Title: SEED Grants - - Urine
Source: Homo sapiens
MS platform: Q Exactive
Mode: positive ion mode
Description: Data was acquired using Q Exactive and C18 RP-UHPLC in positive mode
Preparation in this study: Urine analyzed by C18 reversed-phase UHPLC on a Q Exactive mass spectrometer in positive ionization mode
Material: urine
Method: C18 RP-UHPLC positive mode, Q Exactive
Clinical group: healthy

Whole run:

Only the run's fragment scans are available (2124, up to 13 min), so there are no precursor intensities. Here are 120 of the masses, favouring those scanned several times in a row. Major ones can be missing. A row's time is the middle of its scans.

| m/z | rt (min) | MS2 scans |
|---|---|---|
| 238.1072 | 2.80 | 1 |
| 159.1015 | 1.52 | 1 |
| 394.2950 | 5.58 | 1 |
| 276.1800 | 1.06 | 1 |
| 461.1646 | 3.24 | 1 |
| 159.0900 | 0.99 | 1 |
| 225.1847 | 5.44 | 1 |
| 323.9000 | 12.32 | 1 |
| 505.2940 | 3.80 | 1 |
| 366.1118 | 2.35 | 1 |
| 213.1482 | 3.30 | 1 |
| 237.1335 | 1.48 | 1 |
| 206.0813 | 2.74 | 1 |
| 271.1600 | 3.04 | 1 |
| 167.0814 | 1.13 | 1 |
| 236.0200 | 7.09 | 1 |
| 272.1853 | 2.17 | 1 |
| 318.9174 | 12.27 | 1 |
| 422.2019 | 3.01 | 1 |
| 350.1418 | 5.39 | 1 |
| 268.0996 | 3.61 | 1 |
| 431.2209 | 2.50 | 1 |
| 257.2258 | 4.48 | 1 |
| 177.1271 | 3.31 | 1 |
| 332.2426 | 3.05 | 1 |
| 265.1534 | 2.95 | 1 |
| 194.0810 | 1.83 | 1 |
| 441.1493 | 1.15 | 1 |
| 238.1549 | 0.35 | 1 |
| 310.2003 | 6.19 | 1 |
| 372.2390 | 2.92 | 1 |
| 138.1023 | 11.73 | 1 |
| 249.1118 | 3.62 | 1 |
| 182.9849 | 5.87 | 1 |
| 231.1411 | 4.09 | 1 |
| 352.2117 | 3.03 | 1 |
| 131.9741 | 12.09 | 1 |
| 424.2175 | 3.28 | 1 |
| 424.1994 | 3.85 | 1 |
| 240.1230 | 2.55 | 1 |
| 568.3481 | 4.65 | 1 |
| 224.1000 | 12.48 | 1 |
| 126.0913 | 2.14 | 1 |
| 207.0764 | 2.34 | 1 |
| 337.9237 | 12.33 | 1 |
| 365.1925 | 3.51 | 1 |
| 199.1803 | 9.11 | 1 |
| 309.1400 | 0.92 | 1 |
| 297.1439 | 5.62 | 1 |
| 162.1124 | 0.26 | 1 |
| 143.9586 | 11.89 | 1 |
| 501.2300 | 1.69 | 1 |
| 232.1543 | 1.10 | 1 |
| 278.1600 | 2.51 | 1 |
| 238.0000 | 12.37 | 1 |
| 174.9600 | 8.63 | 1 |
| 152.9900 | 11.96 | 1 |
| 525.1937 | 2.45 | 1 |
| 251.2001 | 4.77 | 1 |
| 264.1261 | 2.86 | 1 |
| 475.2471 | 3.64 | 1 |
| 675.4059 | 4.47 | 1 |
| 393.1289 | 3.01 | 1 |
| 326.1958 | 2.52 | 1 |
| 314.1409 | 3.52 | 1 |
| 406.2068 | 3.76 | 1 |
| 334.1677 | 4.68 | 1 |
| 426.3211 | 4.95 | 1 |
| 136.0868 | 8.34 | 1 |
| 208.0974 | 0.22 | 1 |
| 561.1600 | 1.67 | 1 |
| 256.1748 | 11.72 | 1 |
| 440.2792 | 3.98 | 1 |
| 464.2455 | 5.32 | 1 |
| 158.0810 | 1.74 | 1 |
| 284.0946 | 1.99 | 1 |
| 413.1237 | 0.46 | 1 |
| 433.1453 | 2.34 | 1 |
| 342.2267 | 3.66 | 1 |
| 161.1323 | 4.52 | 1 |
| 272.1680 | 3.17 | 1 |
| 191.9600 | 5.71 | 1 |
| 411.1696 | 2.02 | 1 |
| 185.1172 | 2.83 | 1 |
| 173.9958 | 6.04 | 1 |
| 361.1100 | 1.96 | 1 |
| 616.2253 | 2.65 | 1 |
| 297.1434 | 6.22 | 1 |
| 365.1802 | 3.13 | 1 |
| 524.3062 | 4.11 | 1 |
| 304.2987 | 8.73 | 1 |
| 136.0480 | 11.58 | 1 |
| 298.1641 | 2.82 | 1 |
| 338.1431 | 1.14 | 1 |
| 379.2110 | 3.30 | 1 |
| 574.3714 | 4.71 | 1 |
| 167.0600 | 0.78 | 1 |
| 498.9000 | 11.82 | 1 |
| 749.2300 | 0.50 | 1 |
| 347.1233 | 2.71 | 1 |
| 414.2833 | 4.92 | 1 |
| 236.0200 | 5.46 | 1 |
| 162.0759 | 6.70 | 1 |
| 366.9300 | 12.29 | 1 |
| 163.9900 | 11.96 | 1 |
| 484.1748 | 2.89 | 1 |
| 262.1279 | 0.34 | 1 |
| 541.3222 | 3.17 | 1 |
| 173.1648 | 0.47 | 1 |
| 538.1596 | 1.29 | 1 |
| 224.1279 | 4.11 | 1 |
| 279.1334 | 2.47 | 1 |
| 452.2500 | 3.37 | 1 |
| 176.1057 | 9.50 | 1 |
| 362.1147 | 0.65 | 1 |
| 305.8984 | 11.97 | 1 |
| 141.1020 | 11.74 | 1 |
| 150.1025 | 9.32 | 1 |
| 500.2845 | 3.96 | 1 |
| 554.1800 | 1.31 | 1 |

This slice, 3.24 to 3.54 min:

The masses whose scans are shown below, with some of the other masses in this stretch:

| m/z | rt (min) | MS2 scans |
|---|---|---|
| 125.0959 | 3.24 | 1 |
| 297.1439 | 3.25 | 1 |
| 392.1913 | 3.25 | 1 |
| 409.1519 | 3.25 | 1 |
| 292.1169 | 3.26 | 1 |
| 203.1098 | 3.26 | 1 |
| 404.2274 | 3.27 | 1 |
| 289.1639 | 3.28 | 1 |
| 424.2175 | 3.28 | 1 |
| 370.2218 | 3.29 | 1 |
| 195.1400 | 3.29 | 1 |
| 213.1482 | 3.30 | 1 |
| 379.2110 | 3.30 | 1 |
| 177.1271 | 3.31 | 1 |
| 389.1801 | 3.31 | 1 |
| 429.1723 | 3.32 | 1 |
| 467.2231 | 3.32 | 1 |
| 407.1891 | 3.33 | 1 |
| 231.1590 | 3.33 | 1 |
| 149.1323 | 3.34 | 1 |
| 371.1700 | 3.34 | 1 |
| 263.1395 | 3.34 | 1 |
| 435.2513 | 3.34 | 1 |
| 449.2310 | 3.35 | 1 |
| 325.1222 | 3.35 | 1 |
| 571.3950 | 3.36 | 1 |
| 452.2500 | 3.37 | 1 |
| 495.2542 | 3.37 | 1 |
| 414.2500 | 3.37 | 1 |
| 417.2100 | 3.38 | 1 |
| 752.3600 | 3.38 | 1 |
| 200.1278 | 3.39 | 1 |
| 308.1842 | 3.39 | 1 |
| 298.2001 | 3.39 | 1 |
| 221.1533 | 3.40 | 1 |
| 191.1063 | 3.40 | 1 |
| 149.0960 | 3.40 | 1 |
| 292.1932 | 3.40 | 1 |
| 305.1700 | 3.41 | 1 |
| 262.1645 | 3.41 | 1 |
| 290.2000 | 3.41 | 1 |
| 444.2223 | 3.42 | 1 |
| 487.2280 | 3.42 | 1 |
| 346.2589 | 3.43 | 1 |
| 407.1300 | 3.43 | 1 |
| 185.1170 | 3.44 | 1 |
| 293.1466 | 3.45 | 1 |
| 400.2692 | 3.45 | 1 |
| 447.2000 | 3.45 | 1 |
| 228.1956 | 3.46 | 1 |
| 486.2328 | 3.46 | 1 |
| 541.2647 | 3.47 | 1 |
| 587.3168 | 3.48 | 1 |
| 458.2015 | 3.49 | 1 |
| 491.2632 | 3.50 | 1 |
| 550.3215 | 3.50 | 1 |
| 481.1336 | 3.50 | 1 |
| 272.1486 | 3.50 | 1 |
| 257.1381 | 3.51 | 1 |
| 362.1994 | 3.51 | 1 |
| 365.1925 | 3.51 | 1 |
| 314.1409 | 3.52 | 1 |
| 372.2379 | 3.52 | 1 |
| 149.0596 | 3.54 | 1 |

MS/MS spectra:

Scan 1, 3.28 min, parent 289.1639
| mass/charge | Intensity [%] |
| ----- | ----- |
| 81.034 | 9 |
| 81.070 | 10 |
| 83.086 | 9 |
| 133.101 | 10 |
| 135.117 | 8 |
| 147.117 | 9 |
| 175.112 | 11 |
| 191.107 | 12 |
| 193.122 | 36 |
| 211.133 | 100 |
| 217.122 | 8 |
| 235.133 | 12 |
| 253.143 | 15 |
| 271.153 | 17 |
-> Likely formula C14H24O6 ([M+H]+, ion C14H25O6+). Confidence 0.81.
Peaks: m/z 271.153 C14H23O5+; m/z 253.143 C14H21O4+; m/z 235.133 C14H19O3+; m/z 217.122 C14H17O2+; m/z 211.133 C12H19O3+; m/z 193.122 C12H17O2+; m/z 191.107 C12H15O2+; m/z 175.112 C12H15O+; m/z 147.117 C11H15+; m/z 135.117 C10H15+; m/z 133.101 C10H13+; m/z 83.086 C6H11+; m/z 81.070 C6H9+; m/z 81.034 C5H5O+

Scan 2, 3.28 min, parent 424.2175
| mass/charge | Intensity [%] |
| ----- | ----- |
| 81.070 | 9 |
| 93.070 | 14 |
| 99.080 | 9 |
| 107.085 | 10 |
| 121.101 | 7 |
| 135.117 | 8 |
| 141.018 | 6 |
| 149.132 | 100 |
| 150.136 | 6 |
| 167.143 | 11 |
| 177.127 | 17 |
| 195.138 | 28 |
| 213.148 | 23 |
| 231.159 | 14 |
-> Likely formula C18H30O10 ([M+NH4]+, ion C18H34NO10+). Confidence 1.00.
Peaks: m/z 231.159 C12H23O4+; m/z 213.148 C12H21O3+; m/z 195.138 C12H19O2+; m/z 177.127 C12H17O+; m/z 167.143 C11H19O+; m/z 149.132 C11H17+; m/z 141.018 C6H5O4+; m/z 135.117 C10H15+; m/z 121.101 C9H13+; m/z 107.085 C8H11+; m/z 99.080 C6H11O+; m/z 93.070 C7H9+; m/z 81.070 C6H9+

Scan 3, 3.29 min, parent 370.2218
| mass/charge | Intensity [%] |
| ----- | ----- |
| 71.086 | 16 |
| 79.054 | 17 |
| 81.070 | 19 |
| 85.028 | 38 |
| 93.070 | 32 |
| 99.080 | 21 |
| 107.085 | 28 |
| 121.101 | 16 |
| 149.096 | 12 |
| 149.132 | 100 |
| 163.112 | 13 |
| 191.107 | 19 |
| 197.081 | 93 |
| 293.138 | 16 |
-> Likely formula C19H31NO6 ([M+H]+, ion C19H32NO6+). Confidence 0.80. Likely class: Fatty Acyls.
Peaks: m/z 293.138 C16H21O5+; m/z 197.081 C10H13O4+; m/z 191.107 C12H15O2+; m/z 163.112 C11H15O+; m/z 149.132 C11H17+; m/z 149.096 C10H13O+; m/z 121.101 C9H13+; m/z 107.085 C8H11+; m/z 99.080 C6H11O+; m/z 93.070 C7H9+; m/z 85.028 C4H5O2+; m/z 81.070 C6H9+; m/z 79.054 C6H7+; m/z 71.086 C5H11+

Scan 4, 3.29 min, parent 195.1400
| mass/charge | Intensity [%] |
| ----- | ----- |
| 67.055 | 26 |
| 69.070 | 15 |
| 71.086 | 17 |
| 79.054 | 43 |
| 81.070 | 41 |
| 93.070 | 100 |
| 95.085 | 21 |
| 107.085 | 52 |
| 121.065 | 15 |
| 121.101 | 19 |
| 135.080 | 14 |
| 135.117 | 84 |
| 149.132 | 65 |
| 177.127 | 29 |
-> Fragments with one fitting formula: 81.070 C6H9+, 79.054 C6H7+, 71.086 C5H11+, 69.070 C5H9+, 67.055 C5H7+. No confident formula. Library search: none.

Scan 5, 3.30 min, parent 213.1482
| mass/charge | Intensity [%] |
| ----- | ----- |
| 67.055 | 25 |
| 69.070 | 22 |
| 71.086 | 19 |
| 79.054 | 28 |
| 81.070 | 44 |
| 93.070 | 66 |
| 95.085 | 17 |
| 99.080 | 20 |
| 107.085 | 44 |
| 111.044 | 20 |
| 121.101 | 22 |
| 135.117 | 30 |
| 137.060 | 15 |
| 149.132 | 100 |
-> The ion is C12H21O3+. Confidence 1.00.
Peaks: m/z 149.132 C11H17+; m/z 135.117 C10H15+; m/z 121.101 C9H13+; m/z 111.044 C6H7O2+; m/z 107.085 C8H11+; m/z 99.080 C6H11O+; m/z 95.085 C7H11+; m/z 93.070 C7H9+; m/z 81.070 C6H9+; m/z 79.054 C6H7+; m/z 71.086 C5H11+; m/z 69.070 C5H9+; m/z 67.055 C5H7+

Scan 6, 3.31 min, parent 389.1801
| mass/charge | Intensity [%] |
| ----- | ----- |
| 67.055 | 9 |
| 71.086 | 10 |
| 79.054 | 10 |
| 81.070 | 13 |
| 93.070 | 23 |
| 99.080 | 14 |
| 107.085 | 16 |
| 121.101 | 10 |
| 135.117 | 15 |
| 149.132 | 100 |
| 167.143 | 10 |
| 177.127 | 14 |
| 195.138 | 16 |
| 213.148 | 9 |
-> Appears at about the same time as scan 2, and the two masses fit one molecule, C18H30O10, as [M+NH4]+ there and [M+H-H2O]+ here. The ion is then C18H29O9+.
Peaks: m/z 213.148 C12H21O3+; m/z 195.138 C12H19O2+; m/z 177.127 C12H17O+; m/z 167.143 C11H19O+; m/z 149.132 C11H17+; m/z 135.117 C10H15+; m/z 121.101 C9H13+; m/z 107.085 C8H11+; m/z 99.080 C6H11O+; m/z 93.070 C7H9+; m/z 81.070 C6H9+; m/z 79.054 C6H7+; m/z 71.086 C5H11+; m/z 67.055 C5H7+

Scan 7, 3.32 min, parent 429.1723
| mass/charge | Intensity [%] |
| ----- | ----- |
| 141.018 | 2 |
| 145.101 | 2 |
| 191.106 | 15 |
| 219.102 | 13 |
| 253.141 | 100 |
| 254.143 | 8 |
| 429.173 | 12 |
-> Comes out with scan 2, and the two masses fit one molecule, C18H30O10, as [M+NH4]+ there and [M+Na]+ here. So this ion is probably C18H30NaO10+.
Peaks: m/z 429.173 C18H30NaO10+ (precursor); m/z 253.141 C12H22NaO4+; m/z 219.102 C13H15O3+; m/z 191.106 C12H15O2+

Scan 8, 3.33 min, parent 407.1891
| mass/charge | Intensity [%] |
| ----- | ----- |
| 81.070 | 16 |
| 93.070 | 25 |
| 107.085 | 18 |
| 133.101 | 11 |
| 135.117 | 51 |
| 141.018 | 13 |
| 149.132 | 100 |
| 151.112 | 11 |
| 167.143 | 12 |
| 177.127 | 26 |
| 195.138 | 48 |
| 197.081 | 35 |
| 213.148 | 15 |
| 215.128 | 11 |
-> Likely formula C18H30O10 ([M+H]+, ion C18H31O10+). Confidence 0.94.
Peaks: m/z 215.128 C11H19O4+; m/z 213.148 C12H21O3+; m/z 197.081 C10H13O4+; m/z 195.138 C12H19O2+; m/z 177.127 C12H17O+; m/z 167.143 C11H19O+; m/z 151.112 C10H15O+; m/z 149.132 C11H17+; m/z 141.018 C6H5O4+; m/z 135.117 C10H15+; m/z 133.101 C10H13+; m/z 107.085 C8H11+; m/z 93.070 C7H9+; m/z 81.070 C6H9+

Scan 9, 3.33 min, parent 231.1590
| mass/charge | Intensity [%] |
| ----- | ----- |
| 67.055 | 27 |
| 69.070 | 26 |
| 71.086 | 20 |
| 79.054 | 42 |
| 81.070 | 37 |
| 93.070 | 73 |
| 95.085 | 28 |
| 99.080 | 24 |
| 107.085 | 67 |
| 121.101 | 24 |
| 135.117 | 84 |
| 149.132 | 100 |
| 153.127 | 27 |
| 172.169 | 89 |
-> The ion is C12H23O4+. Confidence 1.00. Likely class: Fatty Acyls.
Peaks: m/z 153.127 C10H17O+; m/z 149.132 C11H17+; m/z 135.117 C10H15+; m/z 121.101 C9H13+; m/z 107.085 C8H11+; m/z 99.080 C6H11O+; m/z 95.085 C7H11+; m/z 93.070 C7H9+; m/z 81.070 C6H9+; m/z 79.054 C6H7+; m/z 71.086 C5H11+; m/z 69.070 C5H9+; m/z 67.055 C5H7+

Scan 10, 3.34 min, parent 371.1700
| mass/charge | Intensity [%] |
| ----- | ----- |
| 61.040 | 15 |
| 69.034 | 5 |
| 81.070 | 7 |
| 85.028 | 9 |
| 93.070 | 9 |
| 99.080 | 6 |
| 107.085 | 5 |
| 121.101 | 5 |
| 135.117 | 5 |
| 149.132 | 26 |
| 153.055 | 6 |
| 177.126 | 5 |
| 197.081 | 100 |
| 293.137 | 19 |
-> The ion is C18H27O8+. Another ion of the same compound would help confirm this. Confidence 0.96.
Peaks: m/z 293.137 C16H21O5+; m/z 197.081 C10H13O4+; m/z 177.126 C12H17O+; m/z 153.055 C8H9O3+; m/z 149.132 C11H17+; m/z 135.117 C10H15+; m/z 121.101 C9H13+; m/z 107.085 C8H11+; m/z 99.080 C6H11O+; m/z 93.070 C7H9+; m/z 85.028 C4H5O2+; m/z 81.070 C6H9+; m/z 69.034 C4H5O+

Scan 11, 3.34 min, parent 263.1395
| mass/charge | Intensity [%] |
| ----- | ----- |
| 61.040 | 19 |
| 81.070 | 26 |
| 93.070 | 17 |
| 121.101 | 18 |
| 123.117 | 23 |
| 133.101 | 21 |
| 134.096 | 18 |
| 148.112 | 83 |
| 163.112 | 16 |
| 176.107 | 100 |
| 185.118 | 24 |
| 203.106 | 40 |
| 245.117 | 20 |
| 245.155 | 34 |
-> Tentative composition C14H19N2O3+. The call may need more than this one scan. Confidence 0.64.
Peaks: m/z 203.106 C13H15O2+; m/z 185.118 C10H17O3+; m/z 176.107 C11H14NO+; m/z 163.112 C11H15O+; m/z 148.112 C10H14N+; m/z 134.096 C9H12N+; m/z 133.101 C10H13+; m/z 123.117 C9H15+; m/z 121.101 C9H13+; m/z 93.070 C7H9+; m/z 81.070 C6H9+

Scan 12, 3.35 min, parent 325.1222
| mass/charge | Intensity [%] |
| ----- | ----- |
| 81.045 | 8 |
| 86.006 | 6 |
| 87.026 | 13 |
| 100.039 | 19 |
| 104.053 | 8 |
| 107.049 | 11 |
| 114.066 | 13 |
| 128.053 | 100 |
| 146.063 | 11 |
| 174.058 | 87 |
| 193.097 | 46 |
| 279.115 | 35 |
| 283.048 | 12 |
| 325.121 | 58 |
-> The ion is C15H21N2O4S+. Confidence 1.00. Likely class: Carboxylic acids and derivatives.
Peaks: m/z 325.121 C15H21N2O4S+ (precursor); m/z 279.115 C14H19N2O2S+; m/z 193.097 C10H13N2O2+; m/z 174.058 C7H12NO2S+; m/z 146.063 C6H12NOS+; m/z 128.053 C6H10NS+; m/z 107.049 C7H7O+; m/z 104.053 C4H10NS+; m/z 100.039 C4H6NO2+; m/z 87.026 C4H7S+; m/z 86.006 C3H4NS+; m/z 81.045 C4H5N2+

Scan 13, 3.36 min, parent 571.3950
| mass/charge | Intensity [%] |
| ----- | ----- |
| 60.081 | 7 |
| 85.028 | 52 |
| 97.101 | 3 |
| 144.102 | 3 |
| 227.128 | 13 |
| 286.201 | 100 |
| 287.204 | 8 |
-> The ion is C30H55N2O8+. Confidence 0.97. Likely class: Fatty Acyls.
Peaks: m/z 286.201 C15H28NO4+; m/z 227.128 C12H19O4+; m/z 85.028 C4H5O2+; m/z 60.081 C3H10N+

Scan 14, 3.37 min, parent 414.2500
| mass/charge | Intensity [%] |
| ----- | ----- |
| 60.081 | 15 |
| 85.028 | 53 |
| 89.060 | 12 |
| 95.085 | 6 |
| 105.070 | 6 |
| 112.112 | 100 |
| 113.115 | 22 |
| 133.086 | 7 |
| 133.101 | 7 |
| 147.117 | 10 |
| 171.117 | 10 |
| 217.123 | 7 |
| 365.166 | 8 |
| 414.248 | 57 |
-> Tentative composition C21H36NO7+. This scan alone may not settle the call. Confidence 0.81.
Peaks: m/z 414.248 C21H36NO7+ (precursor); m/z 217.123 C14H17O2+; m/z 171.117 C13H15+; m/z 147.117 C11H15+; m/z 133.101 C10H13+; m/z 133.086 C6H13O3+; m/z 112.112 C7H14N+; m/z 105.070 C8H9+; m/z 95.085 C7H11+; m/z 89.060 C4H9O2+; m/z 85.028 C4H5O2+; m/z 60.081 C3H10N+

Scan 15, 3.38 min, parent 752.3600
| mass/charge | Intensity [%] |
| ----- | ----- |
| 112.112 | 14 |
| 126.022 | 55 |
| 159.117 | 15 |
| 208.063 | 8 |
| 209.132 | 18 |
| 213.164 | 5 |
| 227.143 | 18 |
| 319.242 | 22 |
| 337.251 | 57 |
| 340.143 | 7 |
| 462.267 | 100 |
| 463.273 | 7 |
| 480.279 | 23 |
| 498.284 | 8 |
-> Fragments with one fitting formula: 159.117 C12H15+, 112.112 C7H14N+. No confident formula. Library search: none.

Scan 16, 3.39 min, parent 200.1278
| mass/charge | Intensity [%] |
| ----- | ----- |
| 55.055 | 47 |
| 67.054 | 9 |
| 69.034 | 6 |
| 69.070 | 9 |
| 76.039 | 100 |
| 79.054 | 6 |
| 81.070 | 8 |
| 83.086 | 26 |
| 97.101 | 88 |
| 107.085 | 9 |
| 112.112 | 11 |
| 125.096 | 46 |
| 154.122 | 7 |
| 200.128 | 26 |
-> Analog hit: 3-hydroxynonanoyl glycine | CCCCCCC(O)CC(=O)NCC(=O)O | [M+H-H2O]+ | delta -14.0157 | -CH2. Ion formula C10H18NO3+. Treat the relationship as a lead only.
Peaks: m/z 200.128 C10H18NO3+ (precursor); m/z 154.122 C9H16NO+; m/z 125.096 C8H13O+; m/z 107.085 C8H11+; m/z 97.101 C7H13+; m/z 83.086 C6H11+; m/z 81.070 C6H9+; m/z 79.054 C6H7+; m/z 76.039 C2H6NO2+; m/z 69.070 C5H9+; m/z 69.034 C4H5O+; m/z 67.054 C5H7+; m/z 55.055 C4H7+

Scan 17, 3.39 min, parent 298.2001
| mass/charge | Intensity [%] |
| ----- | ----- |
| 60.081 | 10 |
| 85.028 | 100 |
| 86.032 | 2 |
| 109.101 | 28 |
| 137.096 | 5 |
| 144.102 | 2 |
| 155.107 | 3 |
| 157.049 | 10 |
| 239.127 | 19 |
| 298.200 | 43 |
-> CAR 9:2, C16H27NO4, [M+H]+; acylcarnitine by its class-specific fragments. The chain is known only by its carbons and double bonds.
Peaks: m/z 298.200 C16H28NO4+ (precursor); m/z 239.127 C13H19O4+; m/z 157.049 C7H9O4+; m/z 137.096 C9H13O+; m/z 109.101 C8H13+; m/z 85.028 C4H5O2+; m/z 60.081 C3H10N+

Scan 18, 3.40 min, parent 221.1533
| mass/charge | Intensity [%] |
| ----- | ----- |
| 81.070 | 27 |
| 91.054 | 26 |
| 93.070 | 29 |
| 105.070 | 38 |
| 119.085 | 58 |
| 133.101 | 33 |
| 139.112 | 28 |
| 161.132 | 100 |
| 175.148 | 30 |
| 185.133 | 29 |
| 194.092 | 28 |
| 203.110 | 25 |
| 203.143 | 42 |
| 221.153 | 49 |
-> The ion is C14H21O2+. Confidence 1.00.
Peaks: m/z 221.153 C14H21O2+ (precursor); m/z 203.143 C14H19O+; m/z 185.133 C14H17+; m/z 175.148 C13H19+; m/z 161.132 C12H17+; m/z 139.112 C9H15O+; m/z 133.101 C10H13+; m/z 119.085 C9H11+; m/z 105.070 C8H9+; m/z 93.070 C7H9+; m/z 91.054 C7H7+; m/z 81.070 C6H9+

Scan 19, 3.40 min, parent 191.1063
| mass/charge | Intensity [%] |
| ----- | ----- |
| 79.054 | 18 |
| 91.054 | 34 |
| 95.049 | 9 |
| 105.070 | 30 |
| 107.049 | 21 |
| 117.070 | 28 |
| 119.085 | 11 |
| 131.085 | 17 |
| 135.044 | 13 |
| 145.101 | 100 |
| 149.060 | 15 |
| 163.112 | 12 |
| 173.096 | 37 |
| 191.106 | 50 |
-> The ion is C12H15O2+. Confidence 1.00.
Peaks: m/z 191.106 C12H15O2+ (precursor); m/z 173.096 C12H13O+; m/z 163.112 C11H15O+; m/z 149.060 C9H9O2+; m/z 145.101 C11H13+; m/z 135.044 C8H7O2+; m/z 131.085 C10H11+; m/z 119.085 C9H11+; m/z 117.070 C9H9+; m/z 107.049 C7H7O+; m/z 105.070 C8H9+; m/z 95.049 C6H7O+; m/z 91.054 C7H7+; m/z 79.054 C6H7+

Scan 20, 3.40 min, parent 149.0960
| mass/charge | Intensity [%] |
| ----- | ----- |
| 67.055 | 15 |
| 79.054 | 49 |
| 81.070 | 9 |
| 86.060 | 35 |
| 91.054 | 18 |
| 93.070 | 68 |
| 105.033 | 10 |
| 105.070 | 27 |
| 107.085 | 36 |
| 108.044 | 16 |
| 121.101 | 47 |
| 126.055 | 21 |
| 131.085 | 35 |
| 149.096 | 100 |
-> The ion is C10H13O+. Confidence 1.00.
Possible structures for C10H14O2 [M+H-H2O]+ (probability): 4-cyclohexa-1,5-dien-1-ylbutanoic acid, O=C(O)CCCC1=CCCC=C1 (0.04); none of these (0.96)
Peaks: m/z 149.096 C10H13O+ (precursor); m/z 131.085 C10H11+; m/z 121.101 C9H13+; m/z 107.085 C8H11+; m/z 105.070 C8H9+; m/z 105.033 C7H5O+; m/z 93.070 C7H9+; m/z 91.054 C7H7+; m/z 81.070 C6H9+; m/z 79.054 C6H7+; m/z 67.055 C5H7+

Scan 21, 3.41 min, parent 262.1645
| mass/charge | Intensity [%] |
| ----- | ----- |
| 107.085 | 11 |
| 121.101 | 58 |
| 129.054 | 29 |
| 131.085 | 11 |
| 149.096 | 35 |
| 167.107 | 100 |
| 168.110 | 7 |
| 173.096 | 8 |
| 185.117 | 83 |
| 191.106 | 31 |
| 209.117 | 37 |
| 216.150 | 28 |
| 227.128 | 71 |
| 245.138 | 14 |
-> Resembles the [M+NH4]+ spectrum of a known compound (CCCCCCC(C(=O)O)C(O)CC(=O)O, m/z 250.1649); the precursor differs by +C. So [M+NH4]+ of C12H20O5. The formula is firmer than the structure.
Peaks: m/z 227.128 C12H19O4+; m/z 209.117 C12H17O3+; m/z 191.106 C12H15O2+; m/z 185.117 C10H17O3+; m/z 167.107 C10H15O2+; m/z 149.096 C10H13O+; m/z 131.085 C10H11+; m/z 121.101 C9H13+; m/z 107.085 C8H11+

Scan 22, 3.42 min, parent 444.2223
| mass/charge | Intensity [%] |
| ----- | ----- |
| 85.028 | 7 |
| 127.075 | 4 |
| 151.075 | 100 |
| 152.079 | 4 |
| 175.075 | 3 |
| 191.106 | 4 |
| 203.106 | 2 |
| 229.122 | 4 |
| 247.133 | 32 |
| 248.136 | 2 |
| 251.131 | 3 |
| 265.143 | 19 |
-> Likely formula C21H30O9 ([M+NH4]+, ion C21H34NO9+). Confidence 0.99.
Possible structures for C21H30O9 [M+NH4]+ (probability): gamma-CEHC Glc, Cc1c(OC2OC(CO)C(O)C(O)C2O)cc2c(c1C)OC(C)(CCC(=O)O)CC2 (0.37); none of these (0.63)
Peaks: m/z 265.143 C15H21O4+; m/z 247.133 C15H19O3+; m/z 151.075 C9H11O2+; m/z 85.028 C4H5O2+

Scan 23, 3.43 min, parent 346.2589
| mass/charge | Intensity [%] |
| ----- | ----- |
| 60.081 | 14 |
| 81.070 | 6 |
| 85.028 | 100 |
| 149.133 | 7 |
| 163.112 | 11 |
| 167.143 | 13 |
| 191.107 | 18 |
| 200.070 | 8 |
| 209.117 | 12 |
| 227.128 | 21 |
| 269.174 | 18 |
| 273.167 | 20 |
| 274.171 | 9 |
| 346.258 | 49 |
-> [M+H]+ of CAR 11:0;O, C18H35NO5 (rule-based lipid annotation).
Peaks: m/z 346.258 C18H36NO5+ (precursor); m/z 269.174 C15H25O4+; m/z 167.143 C11H19O+; m/z 163.112 C11H15O+; m/z 149.133 C11H17+; m/z 85.028 C4H5O2+; m/z 81.070 C6H9+; m/z 60.081 C3H10N+

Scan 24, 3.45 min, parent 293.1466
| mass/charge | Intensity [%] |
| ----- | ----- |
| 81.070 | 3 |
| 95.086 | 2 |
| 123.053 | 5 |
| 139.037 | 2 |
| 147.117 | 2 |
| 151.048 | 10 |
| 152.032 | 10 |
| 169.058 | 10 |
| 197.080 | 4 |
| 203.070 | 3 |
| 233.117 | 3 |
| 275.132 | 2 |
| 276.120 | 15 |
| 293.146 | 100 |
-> Likely formula C13H22N2O4 ([M+Na]+, ion C13H22N2NaO4+). Confidence 0.95. Likely class: Carboxylic acids and derivatives.
Peaks: m/z 293.146 C13H22N2NaO4+ (precursor); m/z 276.120 C13H19NNaO4+; m/z 197.080 C10H13O4+; m/z 169.058 C5H10N2NaO3+; m/z 152.032 C5H7NNaO3+; m/z 151.048 C5H8N2NaO2+; m/z 147.117 C11H15+; m/z 139.037 C5H8NaO3+; m/z 123.053 C4H8N2NaO+; m/z 95.086 C7H11+; m/z 81.070 C6H9+

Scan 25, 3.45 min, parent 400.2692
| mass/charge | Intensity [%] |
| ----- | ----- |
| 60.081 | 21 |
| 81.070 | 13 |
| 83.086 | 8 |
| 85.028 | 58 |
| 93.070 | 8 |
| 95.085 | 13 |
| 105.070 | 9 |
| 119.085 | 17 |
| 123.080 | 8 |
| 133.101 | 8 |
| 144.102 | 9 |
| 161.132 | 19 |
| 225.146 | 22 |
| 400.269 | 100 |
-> Fragments are those of a acylcarnitine. Mass fits CAR 14:2;O2, C21H37NO6, as [M+H]+.
Peaks: m/z 400.269 C21H38NO6+ (precursor); m/z 161.132 C12H17+; m/z 144.102 C7H14NO2+; m/z 133.101 C10H13+; m/z 123.080 C8H11O+; m/z 119.085 C9H11+; m/z 105.070 C8H9+; m/z 95.085 C7H11+; m/z 93.070 C7H9+; m/z 85.028 C4H5O2+; m/z 83.086 C6H11+; m/z 81.070 C6H9+; m/z 60.081 C3H10N+

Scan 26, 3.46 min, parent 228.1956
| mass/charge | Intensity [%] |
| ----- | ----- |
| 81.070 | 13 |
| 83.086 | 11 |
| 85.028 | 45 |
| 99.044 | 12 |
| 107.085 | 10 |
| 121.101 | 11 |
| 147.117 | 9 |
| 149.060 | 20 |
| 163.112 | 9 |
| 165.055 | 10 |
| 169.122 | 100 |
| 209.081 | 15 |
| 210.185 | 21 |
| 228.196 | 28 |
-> Likely formula C13H26NO2 ([M]+, ion C13H26NO2+). Confidence 0.93. Likely class: Organonitrogen compounds.
Peaks: m/z 228.196 C13H26NO2+ (precursor); m/z 210.185 C13H24NO+; m/z 169.122 C10H17O2+; m/z 147.117 C11H15+; m/z 121.101 C9H13+; m/z 107.085 C8H11+; m/z 99.044 C5H7O2+; m/z 85.028 C4H5O2+; m/z 83.086 C6H11+; m/z 81.070 C6H9+

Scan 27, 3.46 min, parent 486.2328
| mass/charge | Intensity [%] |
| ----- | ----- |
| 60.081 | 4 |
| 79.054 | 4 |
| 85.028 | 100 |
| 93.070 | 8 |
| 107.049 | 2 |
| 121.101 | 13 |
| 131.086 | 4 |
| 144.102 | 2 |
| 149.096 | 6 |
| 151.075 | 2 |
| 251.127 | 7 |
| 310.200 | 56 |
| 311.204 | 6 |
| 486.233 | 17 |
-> Likely formula C23H35NO10 ([M+H]+, ion C23H36NO10+). Confidence 0.94. Likely class: Fatty Acyls.
Peaks: m/z 486.233 C23H36NO10+ (precursor); m/z 310.200 C17H28NO4+; m/z 251.127 C14H19O4+; m/z 149.096 C10H13O+; m/z 121.101 C9H13+; m/z 93.070 C7H9+; m/z 85.028 C4H5O2+; m/z 79.054 C6H7+; m/z 60.081 C3H10N+

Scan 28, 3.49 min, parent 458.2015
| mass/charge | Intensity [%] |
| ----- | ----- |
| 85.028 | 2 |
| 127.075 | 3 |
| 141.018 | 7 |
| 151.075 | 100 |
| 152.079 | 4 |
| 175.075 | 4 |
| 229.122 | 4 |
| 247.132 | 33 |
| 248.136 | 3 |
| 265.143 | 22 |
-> Likely formula C21H28O10 ([M+NH4]+, ion C21H32NO10+). Confidence 1.00. Likely class: Organooxygen compounds.
Possible structures for C21H28O10 [M+NH4]+ (probability): gamma-CEHC glucuronide, Cc1c(OC2OC(C(=O)O)C(O)C(O)C2O)cc2c(c1C)OC(C)(CCC(=O)O)CC2 (0.45); none of these (0.55)
Peaks: m/z 265.143 C15H21O4+; m/z 247.132 C15H19O3+; m/z 151.075 C9H11O2+; m/z 141.018 C6H5O4+

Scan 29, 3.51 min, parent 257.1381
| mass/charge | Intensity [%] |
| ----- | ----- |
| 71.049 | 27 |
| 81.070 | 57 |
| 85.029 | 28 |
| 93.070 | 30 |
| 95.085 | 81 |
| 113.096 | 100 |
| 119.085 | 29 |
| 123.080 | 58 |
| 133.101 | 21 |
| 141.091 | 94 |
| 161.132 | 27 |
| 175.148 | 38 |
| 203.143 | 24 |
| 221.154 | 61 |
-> The ion is C13H21O5+. This scan alone may not settle the call. Confidence 0.97.
Peaks: m/z 161.132 C12H17+; m/z 141.091 C8H13O2+; m/z 133.101 C10H13+; m/z 123.080 C8H11O+; m/z 119.085 C9H11+; m/z 113.096 C7H13O+; m/z 95.085 C7H11+; m/z 93.070 C7H9+; m/z 85.029 C4H5O2+; m/z 81.070 C6H9+; m/z 71.049 C4H7O+

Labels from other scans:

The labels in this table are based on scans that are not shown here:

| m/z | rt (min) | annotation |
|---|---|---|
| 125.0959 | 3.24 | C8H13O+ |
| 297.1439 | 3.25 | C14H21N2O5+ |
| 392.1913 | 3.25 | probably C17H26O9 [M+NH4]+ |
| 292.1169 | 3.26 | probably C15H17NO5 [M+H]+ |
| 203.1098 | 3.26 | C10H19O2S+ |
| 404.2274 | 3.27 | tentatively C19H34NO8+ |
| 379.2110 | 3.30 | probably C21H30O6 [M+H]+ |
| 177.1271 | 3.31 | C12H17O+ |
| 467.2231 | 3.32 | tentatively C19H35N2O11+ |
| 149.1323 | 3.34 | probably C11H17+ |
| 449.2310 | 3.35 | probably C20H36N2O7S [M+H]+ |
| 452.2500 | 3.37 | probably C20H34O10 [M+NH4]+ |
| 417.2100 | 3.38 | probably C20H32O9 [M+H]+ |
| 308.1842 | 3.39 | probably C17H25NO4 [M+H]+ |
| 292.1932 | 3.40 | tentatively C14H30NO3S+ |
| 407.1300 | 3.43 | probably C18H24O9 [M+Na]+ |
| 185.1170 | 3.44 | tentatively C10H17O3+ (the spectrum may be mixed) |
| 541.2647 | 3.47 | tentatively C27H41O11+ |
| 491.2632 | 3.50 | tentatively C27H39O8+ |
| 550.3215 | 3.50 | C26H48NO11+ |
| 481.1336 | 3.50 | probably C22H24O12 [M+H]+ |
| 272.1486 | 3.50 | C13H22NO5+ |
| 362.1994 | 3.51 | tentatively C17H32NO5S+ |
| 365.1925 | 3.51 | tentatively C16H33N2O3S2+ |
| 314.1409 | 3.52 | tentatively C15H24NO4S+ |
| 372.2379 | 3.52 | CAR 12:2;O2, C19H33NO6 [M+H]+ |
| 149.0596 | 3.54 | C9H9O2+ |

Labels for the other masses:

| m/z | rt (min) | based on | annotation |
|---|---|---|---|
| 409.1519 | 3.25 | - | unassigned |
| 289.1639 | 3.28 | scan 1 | probably C14H24O6 [M+H]+ |
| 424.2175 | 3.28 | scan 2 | probably C18H30O10 [M+NH4]+ |
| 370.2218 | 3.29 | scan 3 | probably C19H31NO6 [M+H]+ |
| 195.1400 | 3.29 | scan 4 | unassigned |
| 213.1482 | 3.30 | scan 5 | C12H21O3+ |
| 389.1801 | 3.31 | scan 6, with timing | probably [M+H-H2O]+ of the molecule that gives 424.2175 (C18H30O10) |
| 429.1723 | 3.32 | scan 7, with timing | probably [M+Na]+ of the molecule that gives 407.1891 (C18H30O10) |
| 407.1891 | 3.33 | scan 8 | probably C18H30O10 [M+H]+ |
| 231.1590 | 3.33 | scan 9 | C12H23O4+ |
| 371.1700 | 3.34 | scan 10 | probably C18H27O8+ |
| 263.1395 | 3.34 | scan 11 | tentatively C14H19N2O3+ |
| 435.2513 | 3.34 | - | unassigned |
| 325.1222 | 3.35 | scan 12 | C15H21N2O4S+ |
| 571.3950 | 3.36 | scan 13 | C30H55N2O8+ |
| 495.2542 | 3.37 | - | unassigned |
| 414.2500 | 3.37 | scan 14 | tentatively C21H36NO7+ |
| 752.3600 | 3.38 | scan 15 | unassigned |
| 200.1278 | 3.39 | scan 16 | C10H18NO3+ |
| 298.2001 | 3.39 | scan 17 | CAR 9:2, C16H27NO4 [M+H]+ |
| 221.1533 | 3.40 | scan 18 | C14H21O2+ |
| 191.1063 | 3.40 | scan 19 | C12H15O2+ |
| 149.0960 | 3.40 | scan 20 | C10H13O+ |
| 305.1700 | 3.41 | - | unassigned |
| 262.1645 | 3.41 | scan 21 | probably C12H20O5 [M+NH4]+ |
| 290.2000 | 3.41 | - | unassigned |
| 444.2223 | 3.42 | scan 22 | probably C21H30O9 [M+NH4]+ |
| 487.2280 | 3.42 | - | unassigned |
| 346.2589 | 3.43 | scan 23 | CAR 11:0;O, C18H35NO5 [M+H]+ |
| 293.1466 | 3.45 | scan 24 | probably C13H22N2O4 [M+Na]+ |
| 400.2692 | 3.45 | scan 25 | CAR 14:2;O2, C21H37NO6 [M+H]+ |
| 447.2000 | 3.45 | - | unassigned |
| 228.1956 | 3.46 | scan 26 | probably C13H26NO2 [M]+ |
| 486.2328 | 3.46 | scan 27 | probably C23H35NO10 [M+H]+ |
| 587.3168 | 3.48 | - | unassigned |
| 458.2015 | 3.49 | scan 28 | probably C21H28O10 [M+NH4]+ |
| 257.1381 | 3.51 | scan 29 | probably C13H21O5+ |

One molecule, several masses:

- At 3.28 min, 2 masses probably come from one molecule, C18H30O10: 424.2175 [M+NH4]+ and 389.1801 [M+H-H2O]+.
- At 3.33 min, 2 masses probably come from one molecule, C18H30O10: 407.1891 [M+H]+ and 429.1723 [M+Na]+.